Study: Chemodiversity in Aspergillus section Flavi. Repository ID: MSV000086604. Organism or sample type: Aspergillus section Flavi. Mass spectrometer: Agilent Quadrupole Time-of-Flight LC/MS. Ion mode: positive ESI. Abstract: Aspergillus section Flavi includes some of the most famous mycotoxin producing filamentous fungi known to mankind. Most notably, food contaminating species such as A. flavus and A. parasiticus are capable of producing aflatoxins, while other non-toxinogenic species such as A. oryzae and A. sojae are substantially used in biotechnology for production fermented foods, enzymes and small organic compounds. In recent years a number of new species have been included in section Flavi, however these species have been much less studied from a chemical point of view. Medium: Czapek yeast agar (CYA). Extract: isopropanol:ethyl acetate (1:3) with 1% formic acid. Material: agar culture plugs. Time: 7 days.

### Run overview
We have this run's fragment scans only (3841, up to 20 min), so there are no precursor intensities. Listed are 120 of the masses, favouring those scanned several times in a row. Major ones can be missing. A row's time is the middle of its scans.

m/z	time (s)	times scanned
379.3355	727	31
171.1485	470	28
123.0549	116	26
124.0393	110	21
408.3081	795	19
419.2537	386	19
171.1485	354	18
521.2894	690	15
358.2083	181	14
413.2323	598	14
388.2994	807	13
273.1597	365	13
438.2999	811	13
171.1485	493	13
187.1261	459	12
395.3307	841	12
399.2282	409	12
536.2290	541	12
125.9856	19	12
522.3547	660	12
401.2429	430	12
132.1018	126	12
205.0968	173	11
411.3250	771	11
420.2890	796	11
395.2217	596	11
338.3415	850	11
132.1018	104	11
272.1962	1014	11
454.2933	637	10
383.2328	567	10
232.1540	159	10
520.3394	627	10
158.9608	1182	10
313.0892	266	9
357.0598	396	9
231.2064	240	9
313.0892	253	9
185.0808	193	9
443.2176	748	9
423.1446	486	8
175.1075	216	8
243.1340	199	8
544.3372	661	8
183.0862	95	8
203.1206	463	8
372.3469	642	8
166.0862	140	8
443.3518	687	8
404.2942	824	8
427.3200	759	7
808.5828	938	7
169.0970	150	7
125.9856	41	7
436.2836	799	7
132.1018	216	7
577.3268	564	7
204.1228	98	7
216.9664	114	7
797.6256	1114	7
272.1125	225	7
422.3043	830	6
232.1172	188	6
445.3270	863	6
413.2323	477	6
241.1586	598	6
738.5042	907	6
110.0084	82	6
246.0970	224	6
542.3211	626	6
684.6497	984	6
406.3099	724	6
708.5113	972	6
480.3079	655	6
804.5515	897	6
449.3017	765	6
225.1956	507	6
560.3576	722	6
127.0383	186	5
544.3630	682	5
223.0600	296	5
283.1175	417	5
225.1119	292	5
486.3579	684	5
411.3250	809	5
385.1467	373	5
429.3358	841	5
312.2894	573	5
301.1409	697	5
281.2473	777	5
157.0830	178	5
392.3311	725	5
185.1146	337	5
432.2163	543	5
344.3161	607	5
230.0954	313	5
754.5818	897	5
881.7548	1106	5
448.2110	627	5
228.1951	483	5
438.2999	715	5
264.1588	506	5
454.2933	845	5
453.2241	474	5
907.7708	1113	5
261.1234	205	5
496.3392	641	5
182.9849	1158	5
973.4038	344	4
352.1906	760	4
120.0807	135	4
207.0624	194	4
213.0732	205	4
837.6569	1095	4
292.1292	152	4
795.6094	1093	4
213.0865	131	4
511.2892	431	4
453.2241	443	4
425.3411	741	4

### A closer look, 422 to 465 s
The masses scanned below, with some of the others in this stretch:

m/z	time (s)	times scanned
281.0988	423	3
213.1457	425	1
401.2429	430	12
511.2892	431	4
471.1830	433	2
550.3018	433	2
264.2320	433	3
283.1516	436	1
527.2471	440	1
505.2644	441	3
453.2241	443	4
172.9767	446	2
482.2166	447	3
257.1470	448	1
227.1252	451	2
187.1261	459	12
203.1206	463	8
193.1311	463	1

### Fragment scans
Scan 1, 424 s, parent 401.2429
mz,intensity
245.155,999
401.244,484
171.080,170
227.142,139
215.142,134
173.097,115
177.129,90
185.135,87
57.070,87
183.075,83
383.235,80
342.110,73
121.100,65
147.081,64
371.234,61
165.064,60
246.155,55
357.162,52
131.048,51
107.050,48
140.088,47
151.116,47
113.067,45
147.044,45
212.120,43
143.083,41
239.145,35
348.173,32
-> Tentative composition C23H33N2O4+.

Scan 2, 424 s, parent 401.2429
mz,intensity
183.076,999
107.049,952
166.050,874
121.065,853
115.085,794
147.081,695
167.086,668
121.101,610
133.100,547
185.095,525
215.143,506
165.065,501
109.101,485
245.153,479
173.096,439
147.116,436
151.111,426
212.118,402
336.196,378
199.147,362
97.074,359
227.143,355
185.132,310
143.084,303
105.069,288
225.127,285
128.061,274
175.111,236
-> Tentative composition C23H33N2O4+. A better scan would help confirm this. (p = 0.81).
Peaks: 105.069: C8H9+; 107.049: C7H7O+; 109.101: C8H13+; 115.085: C5H11N2O+; 121.065: C8H9O+; 121.101: C9H13+; 147.081: C10H11O+; 147.116: C11H15+; 151.111: C10H15O+; 165.065: C8H9N2O2+; 166.050: C8H8NO3+; 167.086: C13H11+; 173.096: C12H13O+; 175.111: C12H15O+; 183.076: C8H11N2O3+; 185.095: C13H13O+; 185.132: C14H17+; 199.147: C15H19+; 212.118: C15H16O+•; 215.143: C15H19O+; 225.127: C16H17O+; 227.143: C16H19O+; 245.153: C16H21O2+; 336.196: C22H26NO2+

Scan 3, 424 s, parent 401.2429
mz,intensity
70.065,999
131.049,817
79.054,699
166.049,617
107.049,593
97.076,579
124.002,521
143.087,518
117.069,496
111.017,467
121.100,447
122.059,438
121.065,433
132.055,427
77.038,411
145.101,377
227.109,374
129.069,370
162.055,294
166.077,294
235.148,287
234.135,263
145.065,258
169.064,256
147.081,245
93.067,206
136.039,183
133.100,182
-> Tentative composition C23H33N2O4+. A better scan would help confirm this. (p = 0.77).
Peaks: 70.065: C4H8N+; 77.038: C6H5+; 79.054: C6H7+; 97.076: C5H9N2+; 107.049: C7H7O+; 117.069: C9H9+; 121.065: C8H9O+; 121.100: C9H13+; 129.069: C10H9+; 131.049: C9H7O+; 136.039: C7H6NO2+; 145.065: C10H9O+; 145.101: C11H13+; 147.081: C10H11O+; 162.055: C9H8NO2+; 166.049: C8H8NO3+; 166.077: C13H10+•; 169.064: C12H9O+; 234.135: C13H18N2O2+•; 235.148: C18H19+

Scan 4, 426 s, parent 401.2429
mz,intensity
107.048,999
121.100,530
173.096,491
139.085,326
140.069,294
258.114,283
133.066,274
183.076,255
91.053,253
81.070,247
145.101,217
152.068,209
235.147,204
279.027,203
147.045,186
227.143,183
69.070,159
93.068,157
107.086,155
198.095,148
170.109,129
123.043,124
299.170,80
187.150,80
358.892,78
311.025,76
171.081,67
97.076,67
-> Tentative composition C23H33N2O4+. (p = 0.59).
Peaks: 69.070: C5H9+; 81.070: C6H9+; 97.076: C5H9N2+; 107.048: C7H7O+; 139.085: C7H11N2O+; 145.101: C11H13+; 147.045: C9H7O2+; 170.109: C13H14+•; 173.096: C12H13O+; 183.076: C8H11N2O3+; 227.143: C16H19O+; 235.147: C18H19+

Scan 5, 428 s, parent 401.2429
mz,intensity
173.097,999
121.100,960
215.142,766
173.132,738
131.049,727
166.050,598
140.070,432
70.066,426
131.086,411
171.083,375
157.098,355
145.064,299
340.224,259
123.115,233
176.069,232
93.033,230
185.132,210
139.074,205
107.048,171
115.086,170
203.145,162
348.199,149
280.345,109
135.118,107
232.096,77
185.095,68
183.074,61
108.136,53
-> Tentative composition C23H33N2O4+. (p = 0.53).
Peaks: 93.033: C6H5O+; 107.048: C7H7O+; 115.086: C5H11N2O+; 131.049: C9H7O+; 131.086: C10H11+; 135.118: C10H15+; 140.070: C7H10NO2+; 145.064: C10H9O+; 166.050: C8H8NO3+; 173.132: C13H17+; 185.132: C14H17+; 215.142: C15H19O+; 232.096: C13H14NO3+

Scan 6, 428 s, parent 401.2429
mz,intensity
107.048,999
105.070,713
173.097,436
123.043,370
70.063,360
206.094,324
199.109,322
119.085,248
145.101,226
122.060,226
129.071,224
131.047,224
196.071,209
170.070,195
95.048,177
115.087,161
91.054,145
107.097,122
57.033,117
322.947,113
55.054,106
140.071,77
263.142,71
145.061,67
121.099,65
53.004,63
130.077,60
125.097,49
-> Tentative composition C23H33N2O4+. (p = 0.57).
Peaks: 55.054: C4H7+; 57.033: C3H5O+; 91.054: C7H7+; 95.048: C6H7O+; 105.070: C8H9+; 107.048: C7H7O+; 115.087: C5H11N2O+; 119.085: C9H11+; 122.060: C7H8NO+; 125.097: C8H13O+; 140.071: C7H10NO2+; 145.061: C5H9N2O3+; 145.101: C11H13+; 173.097: C12H13O+; 206.094: C12H14O3+•

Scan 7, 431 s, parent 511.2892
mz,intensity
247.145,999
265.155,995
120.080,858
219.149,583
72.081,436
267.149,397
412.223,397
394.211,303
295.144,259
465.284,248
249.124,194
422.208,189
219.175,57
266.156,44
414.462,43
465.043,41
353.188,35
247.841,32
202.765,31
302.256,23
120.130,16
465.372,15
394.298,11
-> Ion C28H39N4O5+, likely [M+H]+ of C28H38N4O5; structure open. (p = 0.95).
Peaks: 72.081: C4H10N+; 120.080: C8H10N+; 219.149: C13H19N2O+; 247.145: C14H19N2O2+; 249.124: C13H17N2O3+; 265.155: C14H21N2O3+; 267.149: C17H19N2O+; 295.144: C18H19N2O2+; 394.211: C23H28N3O3+; 412.223: C23H30N3O4+; 465.284: C27H37N4O3+
Possible structures for C28H38N4O5 [M+H]+ (probability): CC(C)C(N)C(=O)NC(Cc1ccccc1)C(=O)NC(Cc1ccccc1)C(=O)NC(C(=O)O)C(C)C (in silico) 20%; Bilaid A, CC(C)C(NC(=O)C(N)Cc1ccccc1)C(=O)NC(C(=O)NC(Cc1ccccc1)C(=O)O)C(C)C 5%; not listed 75%

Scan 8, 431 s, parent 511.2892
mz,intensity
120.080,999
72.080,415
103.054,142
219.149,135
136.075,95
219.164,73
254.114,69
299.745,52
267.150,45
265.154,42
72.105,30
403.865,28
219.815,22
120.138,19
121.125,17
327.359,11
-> Ion C28H39N4O5+, likely [M+H]+ of C28H38N4O5; structure open. (p = 0.92).
Peaks: 72.080: C4H10N+; 103.054: C8H7+; 120.080: C8H10N+; 136.075: C8H10NO+; 219.149: C13H19N2O+; 254.114: C11H16N3O4+; 265.154: C14H21N2O3+; 267.150: C17H19N2O+

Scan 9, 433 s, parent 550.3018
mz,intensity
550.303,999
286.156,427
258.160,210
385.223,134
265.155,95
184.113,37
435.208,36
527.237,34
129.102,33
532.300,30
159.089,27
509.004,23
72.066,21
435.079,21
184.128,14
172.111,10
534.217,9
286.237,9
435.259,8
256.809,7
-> Composition C30H40N5O5+; not identified further. (p = 0.93).
Peaks: 129.102: C6H13N2O+; 258.160: C15H20N3O+; 265.155: C14H21N2O3+; 385.223: C21H29N4O3+; 550.303: C30H40N5O5+ precursor
Possible structures for C30H39N5O5 [M+H]+ (probability): Psegynamide A, CC(C)C(NC(=O)C(N)Cc1c[nH]c2ccccc12)C(=O)NC(C(=O)NC(Cc1ccccc1)C(=O)O)C(C)C 34%; CC(C)C(N)C(=O)NC(Cc1c[nH]c2ccccc12)C(=O)NC(C(=O)NC(Cc1ccccc1)C(=O)O)C(C)C (in silico) 5%; CC(C)C(NC(=O)C(Cc1c[nH]c2ccccc12)NC(=O)OC(C)(C)C)C(=O)NC(Cc1ccccc1)C(N)=O 4%; CC(C)C(NC(=O)C(Cc1ccccc1)NC(=O)C(NC(=O)C(N)Cc1c[nH]c2ccccc12)C(C)C)C(=O)O (in silico) 3%; not listed 54%

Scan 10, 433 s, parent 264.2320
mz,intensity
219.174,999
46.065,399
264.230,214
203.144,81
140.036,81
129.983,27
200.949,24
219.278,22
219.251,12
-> Ion C17H30NO+, likely [M+H]+ of C17H29NO; structure open. (p = 0.99).
Peaks: 46.065: C2H8N+; 219.174: C15H23O+; 264.230: C17H30NO+ precursor
Possible structures for C17H29NO [M+H]+ (probability): CN(C)Cc1cc(C(C)(C)C)c(O)c(C(C)(C)C)c1 22%; 2,6-ditert-butyl-4-(ethylaminomethyl)phenol, CCNCc1cc(C(C)(C)C)c(O)c(C(C)(C)C)c1 4%; not listed 74%

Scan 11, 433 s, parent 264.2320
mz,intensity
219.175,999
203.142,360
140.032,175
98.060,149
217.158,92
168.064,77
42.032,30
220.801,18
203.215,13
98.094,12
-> Composition C17H30NO+; not identified further. A better scan would help confirm this.

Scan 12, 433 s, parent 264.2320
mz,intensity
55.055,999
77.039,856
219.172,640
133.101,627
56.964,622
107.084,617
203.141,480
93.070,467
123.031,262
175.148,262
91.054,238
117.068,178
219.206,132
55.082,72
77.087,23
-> Composition C17H30NO+; not identified further. (p = 0.99).
Peaks: 55.055: C4H7+; 77.039: C6H5+; 91.054: C7H7+; 93.070: C7H9+; 133.101: C10H13+; 175.148: C13H19+

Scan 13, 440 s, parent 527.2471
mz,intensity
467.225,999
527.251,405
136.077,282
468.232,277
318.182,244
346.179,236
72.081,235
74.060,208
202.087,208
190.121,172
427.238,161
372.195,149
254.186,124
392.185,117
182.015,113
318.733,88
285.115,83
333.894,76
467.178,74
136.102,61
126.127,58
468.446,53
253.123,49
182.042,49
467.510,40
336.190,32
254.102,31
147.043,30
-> Tentative composition C25H36N4NaO7+. This ion alone may not settle the call. (p = 0.77).
Peaks: 72.081: C4H10N+; 74.060: C3H8NO+; 126.127: C8H16N+; 182.042: C6H9NNaO4+; 190.121: C12H16NO+; 253.123: C17H17O2+; 254.186: C13H24N3O2+; 285.115: C9H18N4NaO5+; 318.182: C20H25NNaO+; 346.179: C23H24NO2+; 372.195: C23H24N4O+•; 392.185: C24H26NO4+; 467.178: C23H28N2NaO7+; 467.225: C23H32N4NaO5+; 468.232: C23H33N4NaO5+•; 527.251: C25H36N4NaO7+ precursor

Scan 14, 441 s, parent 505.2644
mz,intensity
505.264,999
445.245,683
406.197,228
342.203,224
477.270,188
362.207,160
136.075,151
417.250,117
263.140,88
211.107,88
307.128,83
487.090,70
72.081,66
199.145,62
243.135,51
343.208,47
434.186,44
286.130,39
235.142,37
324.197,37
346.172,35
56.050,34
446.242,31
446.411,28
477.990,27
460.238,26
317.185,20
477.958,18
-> Tentative composition C25H37N4O7+. A better scan would help confirm this. (p = 0.77).
Peaks: 56.050: C3H6N+; 72.081: C4H10N+; 136.075: C8H10NO+; 211.107: C10H15N2O3+; 263.140: C14H19N2O3+; 307.128: C15H19N2O5+; 342.203: C16H28N3O5+; 362.207: C19H28N3O4+; 406.197: C20H28N3O6+; 417.250: C22H33N4O4+; 445.245: C23H33N4O5+; 477.270: C24H37N4O6+; 505.264: C25H37N4O7+ precursor

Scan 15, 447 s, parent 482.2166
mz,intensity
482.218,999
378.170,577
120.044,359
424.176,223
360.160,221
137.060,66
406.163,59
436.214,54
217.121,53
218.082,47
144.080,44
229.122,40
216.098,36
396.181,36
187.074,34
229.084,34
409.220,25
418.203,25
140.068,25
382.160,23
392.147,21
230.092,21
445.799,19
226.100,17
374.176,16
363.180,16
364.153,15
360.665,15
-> By mass alone: 144.080 C10H10N+, 137.060 C8H9O2+.

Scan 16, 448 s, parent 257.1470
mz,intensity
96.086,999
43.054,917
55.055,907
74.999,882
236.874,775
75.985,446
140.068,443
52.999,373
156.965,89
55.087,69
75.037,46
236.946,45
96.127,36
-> Composition C10H22N2NaO4+; not identified further. A better scan would help confirm this. Some main peaks are unassigned, so the spectrum may be mixed.

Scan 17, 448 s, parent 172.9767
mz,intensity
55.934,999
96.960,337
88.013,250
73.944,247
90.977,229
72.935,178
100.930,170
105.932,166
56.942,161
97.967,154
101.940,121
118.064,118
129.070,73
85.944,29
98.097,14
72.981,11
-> Likely inorganic or metal-containing ion. (p = 0.80)

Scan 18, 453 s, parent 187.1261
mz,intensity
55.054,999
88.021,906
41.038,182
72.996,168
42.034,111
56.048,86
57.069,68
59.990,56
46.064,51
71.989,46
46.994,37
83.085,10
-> Ion C9H19N2S+, likely [M+H]+ of C9H18N2S; structure open. (p = 0.93).
Peaks: 41.038: C3H5+; 42.034: C2H4N+; 46.064: C2H8N+; 55.054: C4H7+; 57.069: C4H9+; 59.990: CH2NS+; 71.989: C2H2NS+; 88.021: C3H6NS+
Possible structures for C9H18N2S [M+H]+ (probability): 3-cyclohexyl-1,1-dimethylthiourea, CN(C)C(=S)NC1CCCCC1 24%; not listed 76%

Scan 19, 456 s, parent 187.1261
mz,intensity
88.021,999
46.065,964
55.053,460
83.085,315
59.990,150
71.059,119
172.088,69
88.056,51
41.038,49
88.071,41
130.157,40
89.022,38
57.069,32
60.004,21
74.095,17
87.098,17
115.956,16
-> [M+H]+ of C9H18N2S, probably 3-cyclohexyl-1,1-dimethylthiourea, CN(C)C(=S)NC1CCCCC1. (p = 0.77).
Peaks: 41.038: C3H5+; 46.065: C2H8N+; 55.053: C4H7+; 59.990: CH2NS+; 83.085: C6H11+ from *C1CCCCC1; 88.021: C3H6NS+
Possible structures for C9H18N2S [M+H]+ (probability): 3-cyclohexyl-1,1-dimethylthiourea, CN(C)C(=S)NC1CCCCC1 77%; not listed 23%

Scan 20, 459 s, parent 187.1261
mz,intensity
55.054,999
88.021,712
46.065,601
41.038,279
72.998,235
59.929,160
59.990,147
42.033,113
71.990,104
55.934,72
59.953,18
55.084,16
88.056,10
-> Ion C9H19N2S+, likely [M+H]+ of C9H18N2S; structure open. (p = 0.93).
Peaks: 41.038: C3H5+; 46.065: C2H8N+; 55.054: C4H7+; 59.990: CH2NS+; 71.990: C2H2NS+; 88.021: C3H6NS+
Possible structures for C9H18N2S [M+H]+ (probability): 3-cyclohexyl-1,1-dimethylthiourea, CN(C)C(=S)NC1CCCCC1 24%; not listed 76%

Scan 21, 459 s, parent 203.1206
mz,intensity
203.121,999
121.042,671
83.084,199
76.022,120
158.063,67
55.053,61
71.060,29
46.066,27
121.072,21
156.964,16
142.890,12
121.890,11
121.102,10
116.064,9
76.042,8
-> Ion C9H19N2OS+, likely [M+H]+ of C9H18N2OS; structure open. (p = 0.87).
Peaks: 55.053: C4H7+; 71.060: C3H7N2+; 76.022: C2H6NS+; 121.042: C3H9N2OS+; 158.063: C7H12NOS+; 203.121: C9H19N2OS+ precursor

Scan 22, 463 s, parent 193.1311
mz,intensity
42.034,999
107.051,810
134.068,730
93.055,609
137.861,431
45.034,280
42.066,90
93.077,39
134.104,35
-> Composition C9H18N2NaO+; not identified further. This ion alone may not settle the call. Some main peaks are unassigned, so the spectrum may be mixed.

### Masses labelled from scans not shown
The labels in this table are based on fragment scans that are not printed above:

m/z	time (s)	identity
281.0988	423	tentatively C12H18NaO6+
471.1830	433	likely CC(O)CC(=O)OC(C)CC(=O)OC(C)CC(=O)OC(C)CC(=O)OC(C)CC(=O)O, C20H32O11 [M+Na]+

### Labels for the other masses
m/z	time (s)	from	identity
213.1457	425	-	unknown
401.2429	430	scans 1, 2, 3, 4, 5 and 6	tentatively C23H33N2O4+
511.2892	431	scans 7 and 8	probably C28H38N4O5 [M+H]+
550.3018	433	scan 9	C30H40N5O5+
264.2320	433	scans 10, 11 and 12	probably C17H29NO [M+H]+
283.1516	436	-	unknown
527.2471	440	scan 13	tentatively C25H36N4NaO7+
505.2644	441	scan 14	tentatively C25H37N4O7+
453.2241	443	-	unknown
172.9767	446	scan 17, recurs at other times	probably an inorganic or metal-containing ion (perhaps background, or a peak's tail)
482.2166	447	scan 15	unknown
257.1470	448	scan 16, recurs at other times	probably C10H22N2NaO4+ (the spectrum may be mixed) (perhaps background, or a peak's tail)
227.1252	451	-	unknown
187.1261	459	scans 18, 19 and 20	likely 3-cyclohexyl-1,1-dimethylthiourea, C9H18N2S [M+H]+
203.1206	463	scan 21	probably C9H18N2OS [M+H]+
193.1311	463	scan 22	probably C9H18N2NaO+ (the spectrum may be mixed)